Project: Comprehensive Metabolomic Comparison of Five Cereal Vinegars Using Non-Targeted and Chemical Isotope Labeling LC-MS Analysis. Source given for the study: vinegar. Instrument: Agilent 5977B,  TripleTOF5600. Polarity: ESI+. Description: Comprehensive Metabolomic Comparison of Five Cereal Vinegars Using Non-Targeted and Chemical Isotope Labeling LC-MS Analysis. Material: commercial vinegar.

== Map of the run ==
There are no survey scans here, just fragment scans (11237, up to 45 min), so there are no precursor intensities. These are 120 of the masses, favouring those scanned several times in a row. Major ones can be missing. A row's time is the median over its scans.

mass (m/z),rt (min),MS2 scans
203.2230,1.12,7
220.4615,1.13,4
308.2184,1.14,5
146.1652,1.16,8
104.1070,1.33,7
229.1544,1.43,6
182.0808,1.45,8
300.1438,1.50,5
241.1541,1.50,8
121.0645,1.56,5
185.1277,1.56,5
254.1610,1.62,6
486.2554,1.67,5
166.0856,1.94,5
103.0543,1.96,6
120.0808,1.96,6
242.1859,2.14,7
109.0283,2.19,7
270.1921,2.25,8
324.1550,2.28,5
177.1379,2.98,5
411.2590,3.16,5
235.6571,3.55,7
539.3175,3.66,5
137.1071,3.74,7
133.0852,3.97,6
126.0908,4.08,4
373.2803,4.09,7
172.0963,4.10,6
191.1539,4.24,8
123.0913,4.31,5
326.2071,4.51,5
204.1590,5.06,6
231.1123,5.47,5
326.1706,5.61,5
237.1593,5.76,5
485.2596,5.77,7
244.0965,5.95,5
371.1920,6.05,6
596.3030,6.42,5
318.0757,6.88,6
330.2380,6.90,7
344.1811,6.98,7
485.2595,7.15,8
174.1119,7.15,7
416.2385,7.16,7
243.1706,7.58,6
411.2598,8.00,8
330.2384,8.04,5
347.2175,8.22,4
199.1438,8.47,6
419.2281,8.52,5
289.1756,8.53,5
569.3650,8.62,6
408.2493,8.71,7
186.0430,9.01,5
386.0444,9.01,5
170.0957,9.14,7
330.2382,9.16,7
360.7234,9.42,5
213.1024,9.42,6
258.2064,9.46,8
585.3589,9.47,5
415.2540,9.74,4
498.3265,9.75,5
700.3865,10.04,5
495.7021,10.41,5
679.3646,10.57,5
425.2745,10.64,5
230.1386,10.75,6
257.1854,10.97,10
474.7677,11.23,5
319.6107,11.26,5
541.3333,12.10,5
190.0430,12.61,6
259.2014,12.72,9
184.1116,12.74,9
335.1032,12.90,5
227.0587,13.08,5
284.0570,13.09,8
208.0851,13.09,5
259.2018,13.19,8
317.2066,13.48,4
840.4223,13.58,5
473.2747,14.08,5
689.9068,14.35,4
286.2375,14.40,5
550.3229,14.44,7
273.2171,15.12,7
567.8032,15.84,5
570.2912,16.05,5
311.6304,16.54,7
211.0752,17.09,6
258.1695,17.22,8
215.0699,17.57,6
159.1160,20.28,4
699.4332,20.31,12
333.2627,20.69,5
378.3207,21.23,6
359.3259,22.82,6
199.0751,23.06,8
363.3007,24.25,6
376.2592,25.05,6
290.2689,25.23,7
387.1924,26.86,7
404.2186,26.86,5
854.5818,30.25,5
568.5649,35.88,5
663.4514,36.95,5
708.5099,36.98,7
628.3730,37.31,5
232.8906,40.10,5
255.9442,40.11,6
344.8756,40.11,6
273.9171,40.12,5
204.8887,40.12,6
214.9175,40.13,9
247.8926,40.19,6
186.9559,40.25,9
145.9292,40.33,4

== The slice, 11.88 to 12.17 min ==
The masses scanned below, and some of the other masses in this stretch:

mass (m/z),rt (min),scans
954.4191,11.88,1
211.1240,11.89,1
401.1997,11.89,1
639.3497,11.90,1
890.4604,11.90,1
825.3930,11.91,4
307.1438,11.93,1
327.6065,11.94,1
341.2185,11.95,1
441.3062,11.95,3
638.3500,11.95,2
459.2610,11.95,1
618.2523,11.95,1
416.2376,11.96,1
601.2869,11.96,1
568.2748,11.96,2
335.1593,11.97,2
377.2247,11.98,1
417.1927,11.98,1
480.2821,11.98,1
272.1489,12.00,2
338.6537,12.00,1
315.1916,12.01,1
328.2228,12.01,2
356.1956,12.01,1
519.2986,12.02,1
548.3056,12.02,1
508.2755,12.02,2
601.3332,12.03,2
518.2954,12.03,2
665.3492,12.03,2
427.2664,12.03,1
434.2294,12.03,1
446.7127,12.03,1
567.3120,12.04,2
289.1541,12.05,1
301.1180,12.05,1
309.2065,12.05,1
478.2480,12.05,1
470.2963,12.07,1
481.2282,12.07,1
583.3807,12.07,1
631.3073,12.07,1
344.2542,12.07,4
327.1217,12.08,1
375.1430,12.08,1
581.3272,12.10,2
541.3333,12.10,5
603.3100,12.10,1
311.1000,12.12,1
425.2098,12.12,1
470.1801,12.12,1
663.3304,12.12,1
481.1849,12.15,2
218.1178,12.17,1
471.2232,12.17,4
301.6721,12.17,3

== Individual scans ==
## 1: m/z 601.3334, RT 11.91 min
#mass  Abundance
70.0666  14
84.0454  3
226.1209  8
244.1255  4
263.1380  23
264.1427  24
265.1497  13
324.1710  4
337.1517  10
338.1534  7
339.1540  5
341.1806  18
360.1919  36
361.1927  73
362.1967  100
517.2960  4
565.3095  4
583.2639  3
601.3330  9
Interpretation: Best ion formula, uncertain: C30H45N6O7+. A better scan would help confirm this. Confidence 0.73.
Assigned peaks: m/z 601.3330 precursor; m/z 361.1927 C23H25N2O2+; m/z 360.1919 C19H26N3O4+; m/z 337.1517 C15H21N4O5+; m/z 265.1497 C9H21N4O5+; m/z 244.1255 C5H18N5O6+

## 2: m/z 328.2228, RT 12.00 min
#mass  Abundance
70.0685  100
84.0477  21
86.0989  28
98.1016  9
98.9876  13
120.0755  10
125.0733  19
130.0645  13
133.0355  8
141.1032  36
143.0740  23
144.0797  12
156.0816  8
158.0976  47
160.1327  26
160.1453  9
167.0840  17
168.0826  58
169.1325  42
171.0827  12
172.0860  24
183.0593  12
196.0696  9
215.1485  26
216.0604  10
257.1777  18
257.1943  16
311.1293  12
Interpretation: By mass alone: 160.1453 C7H18N3O+, 141.1032 C7H13N2O+. No confident formula. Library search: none.

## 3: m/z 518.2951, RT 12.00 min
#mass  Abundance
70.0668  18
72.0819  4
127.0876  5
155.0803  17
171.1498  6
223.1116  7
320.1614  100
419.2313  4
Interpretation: Ion C26H40N5O6+, likely [M+H]+ of C26H39N5O6; structure open. Confidence 0.98.
Candidates for C26H39N5O6 [M+H]+, with the chance of each: CC(C)C(N)C(=O)NC(C(=O)N1CCCC1C(=O)NCC(=O)NC(Cc1ccccc1)C(=O)O)C(C)C (in silico) 0.17; none of these 0.83
Assigned peaks: m/z 320.1614 C16H22N3O4+; m/z 223.1116 C16H15O+; m/z 171.1498 C9H19N2O+; m/z 155.0803 C5H9N5O+•; m/z 127.0876 C6H11N2O+

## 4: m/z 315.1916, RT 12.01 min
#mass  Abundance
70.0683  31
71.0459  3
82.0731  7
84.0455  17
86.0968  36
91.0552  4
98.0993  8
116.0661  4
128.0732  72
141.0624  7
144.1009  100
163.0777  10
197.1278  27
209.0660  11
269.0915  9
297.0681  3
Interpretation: By mass alone: 86.0968 C5H12N+, 84.0455 C4H6NO+. No confident formula. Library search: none.

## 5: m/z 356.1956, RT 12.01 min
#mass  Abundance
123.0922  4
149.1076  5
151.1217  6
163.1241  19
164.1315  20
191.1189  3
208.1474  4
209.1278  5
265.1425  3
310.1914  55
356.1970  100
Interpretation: Best ion formula, uncertain: C20H26N3O3+. Confidence 0.61.
Assigned peaks: m/z 356.1970 precursor; m/z 310.1914 C19H24N3O+ loss of CH2O2; m/z 209.1278 C11H17N2O2+; m/z 191.1189 C11H15N2O+; m/z 164.1315 C10H16N2+•; m/z 163.1241 C10H15N2+; m/z 149.1076 C9H13N2+; m/z 123.0922 C7H11N2+

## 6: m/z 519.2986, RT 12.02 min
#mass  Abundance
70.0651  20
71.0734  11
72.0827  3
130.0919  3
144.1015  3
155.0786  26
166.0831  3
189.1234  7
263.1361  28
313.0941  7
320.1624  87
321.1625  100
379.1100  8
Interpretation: Ion C26H40N5O6+, likely [M+H]+ of C26H39N5O6; structure open. Confidence 0.88. Class: Polypeptides. What was isolated is the M+1 isotope of that ion.

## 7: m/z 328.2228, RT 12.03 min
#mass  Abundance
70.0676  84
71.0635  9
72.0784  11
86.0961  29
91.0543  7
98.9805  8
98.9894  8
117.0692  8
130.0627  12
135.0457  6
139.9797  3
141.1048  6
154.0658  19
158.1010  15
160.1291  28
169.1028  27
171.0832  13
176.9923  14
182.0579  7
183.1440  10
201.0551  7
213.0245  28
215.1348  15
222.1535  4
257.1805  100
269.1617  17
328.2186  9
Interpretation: Best ion formula, uncertain: C16H30N3O4+. Much of the strong signal is not assigned to this ion.

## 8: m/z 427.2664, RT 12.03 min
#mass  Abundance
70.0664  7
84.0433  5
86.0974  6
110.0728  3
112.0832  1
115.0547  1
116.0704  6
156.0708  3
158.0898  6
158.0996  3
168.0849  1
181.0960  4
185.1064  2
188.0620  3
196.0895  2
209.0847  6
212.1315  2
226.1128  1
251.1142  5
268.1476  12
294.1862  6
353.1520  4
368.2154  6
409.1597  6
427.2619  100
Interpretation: By mass alone: 116.0704 C5H10NO2+, 115.0547 C9H7+, 86.0974 C5H12N+. No confident formula. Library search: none.

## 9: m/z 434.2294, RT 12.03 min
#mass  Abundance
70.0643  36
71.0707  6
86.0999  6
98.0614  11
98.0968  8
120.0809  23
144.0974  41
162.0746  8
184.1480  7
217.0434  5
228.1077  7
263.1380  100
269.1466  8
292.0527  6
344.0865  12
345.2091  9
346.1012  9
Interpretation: By mass alone: 120.0809 C8H10N+, 98.0968 C6H12N+, 70.0643 C4H8N+. No confident formula. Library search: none.

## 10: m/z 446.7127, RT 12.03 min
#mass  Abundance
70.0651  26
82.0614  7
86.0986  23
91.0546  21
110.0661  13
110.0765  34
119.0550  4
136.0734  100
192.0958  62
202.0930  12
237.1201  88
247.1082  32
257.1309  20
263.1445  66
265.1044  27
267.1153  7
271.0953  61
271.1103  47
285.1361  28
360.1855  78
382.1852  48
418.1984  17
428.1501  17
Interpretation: By mass alone: 91.0546 C7H7+, 70.0651 C4H8N+. No confident formula. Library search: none.

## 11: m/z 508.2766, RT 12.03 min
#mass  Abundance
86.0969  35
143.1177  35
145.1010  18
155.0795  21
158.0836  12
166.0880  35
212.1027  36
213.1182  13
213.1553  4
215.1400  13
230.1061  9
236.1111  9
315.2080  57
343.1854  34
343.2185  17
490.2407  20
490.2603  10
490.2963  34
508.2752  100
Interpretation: By mass alone: 145.1010 C11H13+, 86.0969 C5H12N+. No confident formula. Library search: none.

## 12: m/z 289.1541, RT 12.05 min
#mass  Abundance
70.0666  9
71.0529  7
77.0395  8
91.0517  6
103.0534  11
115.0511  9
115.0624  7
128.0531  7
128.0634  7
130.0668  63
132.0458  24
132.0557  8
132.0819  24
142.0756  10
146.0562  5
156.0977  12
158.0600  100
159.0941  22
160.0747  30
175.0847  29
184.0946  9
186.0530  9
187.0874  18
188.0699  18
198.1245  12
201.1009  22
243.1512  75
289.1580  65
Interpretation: By mass alone: 132.0819 C9H10N+, 77.0395 C6H5+. No confident formula. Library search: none.

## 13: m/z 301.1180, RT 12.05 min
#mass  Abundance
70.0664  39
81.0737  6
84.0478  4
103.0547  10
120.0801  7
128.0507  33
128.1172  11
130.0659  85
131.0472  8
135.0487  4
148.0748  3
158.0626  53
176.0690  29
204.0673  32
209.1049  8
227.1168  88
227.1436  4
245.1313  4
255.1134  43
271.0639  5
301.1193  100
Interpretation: Ion C16H17N2O4+, likely [M+H]+ of C16H16N2O4; structure open. Confidence 0.85.
Assigned peaks: m/z 301.1193 precursor; m/z 255.1134 C15H15N2O2+ loss of CH2O2; m/z 227.1168 C14H15N2O+ loss of C2H2O3; m/z 204.0673 C14H8N2+•; m/z 130.0659 C9H8N+; m/z 128.0507 C9H6N+; m/z 120.0801 C8H10N+; m/z 103.0547 C8H7+

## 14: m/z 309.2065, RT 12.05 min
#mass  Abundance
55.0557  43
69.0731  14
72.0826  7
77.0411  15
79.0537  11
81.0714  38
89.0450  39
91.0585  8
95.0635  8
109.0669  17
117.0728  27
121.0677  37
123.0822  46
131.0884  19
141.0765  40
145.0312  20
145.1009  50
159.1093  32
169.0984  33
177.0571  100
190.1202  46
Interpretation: By mass alone: 145.1009 C11H13+, 79.0537 C6H7+. No confident formula. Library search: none.

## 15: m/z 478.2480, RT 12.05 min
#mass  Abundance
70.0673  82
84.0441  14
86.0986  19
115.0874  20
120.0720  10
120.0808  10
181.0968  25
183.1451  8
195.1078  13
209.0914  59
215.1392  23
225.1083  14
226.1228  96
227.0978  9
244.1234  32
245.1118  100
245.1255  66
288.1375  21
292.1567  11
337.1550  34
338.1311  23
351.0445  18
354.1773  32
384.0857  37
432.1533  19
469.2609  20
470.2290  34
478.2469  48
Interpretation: By mass alone: 120.0808 C8H10N+, 115.0874 C5H11N2O+, 84.0441 C4H6NO+. No confident formula. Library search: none.

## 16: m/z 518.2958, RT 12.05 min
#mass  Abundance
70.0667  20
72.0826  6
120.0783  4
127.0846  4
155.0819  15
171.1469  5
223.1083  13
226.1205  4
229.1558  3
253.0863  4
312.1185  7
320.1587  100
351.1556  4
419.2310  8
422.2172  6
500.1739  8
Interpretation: Ion C26H40N5O6+, likely [M+H]+ of C26H39N5O6; structure open. Confidence 0.95. Class: Polypeptides.
Candidates for C26H39N5O6 [M+H]+, with the chance of each: CC(C)C(N)C(=O)NC(C(=O)N1CCCC1C(=O)NCC(=O)NC(Cc1ccccc1)C(=O)O)C(C)C (in silico) 0.17; none of these 0.83
Assigned peaks: m/z 419.2310 C21H31N4O5+ loss of C5H9NO; m/z 320.1587 C11H22N5O6+; m/z 312.1185 C13H18N3O6+; m/z 253.0863 C16H13O3+; m/z 223.1083 C11H15N2O3+; m/z 155.0819 C7H11N2O2+

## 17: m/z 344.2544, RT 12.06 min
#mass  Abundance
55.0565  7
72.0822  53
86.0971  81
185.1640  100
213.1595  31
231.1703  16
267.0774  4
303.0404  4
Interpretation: Ion C17H34N3O4+, likely [M+H]+ of C17H33N3O4; structure open. Confidence 0.98.
Candidates for C17H33N3O4 [M+H]+, with the chance of each: Val-Ile-Ile, CCC(C)C(NC(=O)C(NC(=O)C(N)C(C)C)C(C)CC)C(=O)O 0.06; Val-Ile-Leu, CCC(C)C(NC(=O)C(N)C(C)C)C(=O)NC(CC(C)C)C(=O)O 0.04; Val-Leu-Ile, CCC(C)C(NC(=O)C(CC(C)C)NC(=O)C(N)C(C)C)C(=O)O 0.03; none of these 0.87
Assigned peaks: m/z 231.1703 C11H23N2O3+; m/z 213.1595 C11H21N2O2+; m/z 185.1640 C10H21N2O+; m/z 86.0971 C5H12N+

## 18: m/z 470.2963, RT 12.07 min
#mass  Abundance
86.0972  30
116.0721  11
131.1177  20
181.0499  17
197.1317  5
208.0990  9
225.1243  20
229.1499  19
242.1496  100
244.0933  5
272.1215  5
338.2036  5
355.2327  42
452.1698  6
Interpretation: Ion C22H40N5O6+, likely [M+H]+ of C22H39N5O6; structure open. Confidence 0.98.
Candidates for C22H39N5O6 [M+H]+, with the chance of each: CC(C)CC(N)C(=O)NC(CCC(N)=O)C(=O)NC(CC(C)C)C(=O)N1CCCC1C(=O)O (in silico) 0.06; CCC(C)C(NC(=O)C(CCC(N)=O)NC(=O)C(N)CC(C)C)C(=O)N1CCCC1C(=O)O (in silico) 0.04; none of these 0.90
Assigned peaks: m/z 355.2327 C17H31N4O4+; m/z 338.2036 C12H28N5O6+; m/z 244.0933 C9H14N3O5+; m/z 242.1496 C11H20N3O3+; m/z 225.1243 C11H17N2O3+; m/z 197.1317 C15H17+; m/z 181.0499 C9H9O4+; m/z 131.1177 C6H15N2O+; m/z 86.0972 C5H12N+

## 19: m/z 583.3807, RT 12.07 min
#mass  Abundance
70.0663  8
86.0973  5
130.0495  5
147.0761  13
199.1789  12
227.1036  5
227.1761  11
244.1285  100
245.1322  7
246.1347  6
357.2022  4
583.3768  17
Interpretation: Ion C28H51N6O7+, likely [M+H]+ of C28H50N6O7; structure open. Confidence 0.99. Class: Polypeptides.
Candidates for C28H50N6O7 [M+H]+, with the chance of each: CCC(C)C(N)C(=O)NC(C(=O)NC(C(=O)N1CCCC1C(=O)NC(CCC(N)=O)C(=O)O)C(C)CC)C(C)CC (in silico) 0.04; CCC(C)C(NC(=O)C(N)CC(C)C)C(=O)NC(C(=O)N1CCCC1C(=O)NC(CCC(N)=O)C(=O)O)C(C)CC (in silico) 0.03; CC(C)CC(N)C(=O)NC(CC(C)C)C(=O)NC(CC(C)C)C(=O)N1CCCC1C(=O)NC(CCC(N)=O)C(=O)O 0.03; none of these 0.90
Assigned peaks: m/z 583.3768 precursor; m/z 357.2022 C17H29N2O6+; m/z 227.1761 C12H23N2O2+; m/z 147.0761 C5H11N2O3+; m/z 130.0495 C5H8NO3+; m/z 86.0973 C5H12N+; m/z 70.0663 C4H8N+

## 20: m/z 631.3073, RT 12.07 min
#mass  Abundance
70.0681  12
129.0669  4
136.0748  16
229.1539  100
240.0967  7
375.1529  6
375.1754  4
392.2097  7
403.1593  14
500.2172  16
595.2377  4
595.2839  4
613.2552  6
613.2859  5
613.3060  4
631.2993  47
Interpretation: Best ion formula, uncertain: C30H43N6O9+. Confidence 0.53.
Assigned peaks: m/z 375.1529 C14H23N4O8+; m/z 136.0748 C6H8N4+•

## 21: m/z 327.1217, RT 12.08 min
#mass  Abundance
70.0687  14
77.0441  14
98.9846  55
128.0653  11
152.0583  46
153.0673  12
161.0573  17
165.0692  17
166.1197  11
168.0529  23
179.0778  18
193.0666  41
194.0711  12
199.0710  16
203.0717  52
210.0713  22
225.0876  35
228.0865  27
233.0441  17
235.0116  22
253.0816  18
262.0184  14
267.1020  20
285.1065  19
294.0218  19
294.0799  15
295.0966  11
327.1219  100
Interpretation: Neutral losses: CH4O to 295.0966, C2H4O2 to 267.1020, C6H10O5 to 165.0692. No confident formula. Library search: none.

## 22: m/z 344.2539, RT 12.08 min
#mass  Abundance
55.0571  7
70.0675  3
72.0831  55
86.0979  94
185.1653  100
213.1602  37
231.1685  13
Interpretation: Best ion formula, uncertain: C17H34N3O4+. The call may need more than this one scan.

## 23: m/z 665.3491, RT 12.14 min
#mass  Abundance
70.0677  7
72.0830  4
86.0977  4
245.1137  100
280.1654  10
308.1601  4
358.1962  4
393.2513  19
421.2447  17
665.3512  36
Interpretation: Ion C31H49N6O10+, likely [M+H]+ of C31H48N6O10; structure open. Confidence 0.99. Class: Polypeptides.
Assigned peaks: m/z 665.3512 precursor; m/z 280.1654 C14H22N3O3+; m/z 86.0977 C5H12N+

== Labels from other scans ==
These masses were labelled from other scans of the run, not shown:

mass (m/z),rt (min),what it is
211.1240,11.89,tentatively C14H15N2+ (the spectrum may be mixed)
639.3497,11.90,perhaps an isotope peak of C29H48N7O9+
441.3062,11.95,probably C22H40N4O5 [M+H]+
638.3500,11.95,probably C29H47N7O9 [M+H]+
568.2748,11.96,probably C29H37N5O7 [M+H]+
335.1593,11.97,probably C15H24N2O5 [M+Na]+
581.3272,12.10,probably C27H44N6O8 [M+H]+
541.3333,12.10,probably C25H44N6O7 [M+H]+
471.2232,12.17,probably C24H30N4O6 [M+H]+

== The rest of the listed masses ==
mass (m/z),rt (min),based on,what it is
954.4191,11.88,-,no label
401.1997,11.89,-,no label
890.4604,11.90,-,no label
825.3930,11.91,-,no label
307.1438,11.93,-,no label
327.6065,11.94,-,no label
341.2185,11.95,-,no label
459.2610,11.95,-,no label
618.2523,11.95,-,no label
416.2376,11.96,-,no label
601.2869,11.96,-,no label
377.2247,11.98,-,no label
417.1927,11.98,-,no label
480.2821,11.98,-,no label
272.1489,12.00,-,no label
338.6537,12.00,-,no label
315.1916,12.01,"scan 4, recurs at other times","no label (perhaps background, or a peak's tail)"
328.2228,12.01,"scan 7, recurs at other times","tentatively C16H30N3O4+ (the spectrum may be mixed) (perhaps background, or a peak's tail)"
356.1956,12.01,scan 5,tentatively C20H26N3O3+
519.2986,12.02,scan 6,perhaps an isotope peak of C26H40N5O6+
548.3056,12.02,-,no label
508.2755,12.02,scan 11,no label
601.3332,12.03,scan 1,tentatively C30H45N6O7+
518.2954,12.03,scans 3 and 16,probably C26H39N5O6 [M+H]+
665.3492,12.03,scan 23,probably C31H48N6O10 [M+H]+
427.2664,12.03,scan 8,no label
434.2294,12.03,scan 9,no label
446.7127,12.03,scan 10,no label
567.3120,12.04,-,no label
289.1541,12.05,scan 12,no label
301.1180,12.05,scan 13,probably C16H16N2O4 [M+H]+
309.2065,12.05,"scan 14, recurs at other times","no label (perhaps background, or a peak's tail)"
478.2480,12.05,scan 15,no label
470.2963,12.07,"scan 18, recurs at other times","probably C22H39N5O6 [M+H]+ (perhaps background, or a peak's tail)"
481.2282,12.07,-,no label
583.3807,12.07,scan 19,probably C28H50N6O7 [M+H]+
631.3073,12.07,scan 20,tentatively C30H43N6O9+
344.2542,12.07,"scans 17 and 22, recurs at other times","probably C17H33N3O4 [M+H]+ (perhaps background, or a peak's tail)"
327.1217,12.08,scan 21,no label
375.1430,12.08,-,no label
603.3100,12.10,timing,probably [M+Na]+ of the molecule that gives 581.3272 (C27H44N6O8)
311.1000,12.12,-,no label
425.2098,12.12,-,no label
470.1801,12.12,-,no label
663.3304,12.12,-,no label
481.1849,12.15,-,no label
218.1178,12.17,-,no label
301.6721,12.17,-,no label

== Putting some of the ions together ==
- At 12.10 min, 2 masses probably come from one molecule, C27H44N6O8: 581.3272 [M+H]+ and 603.3100 [M+Na]+.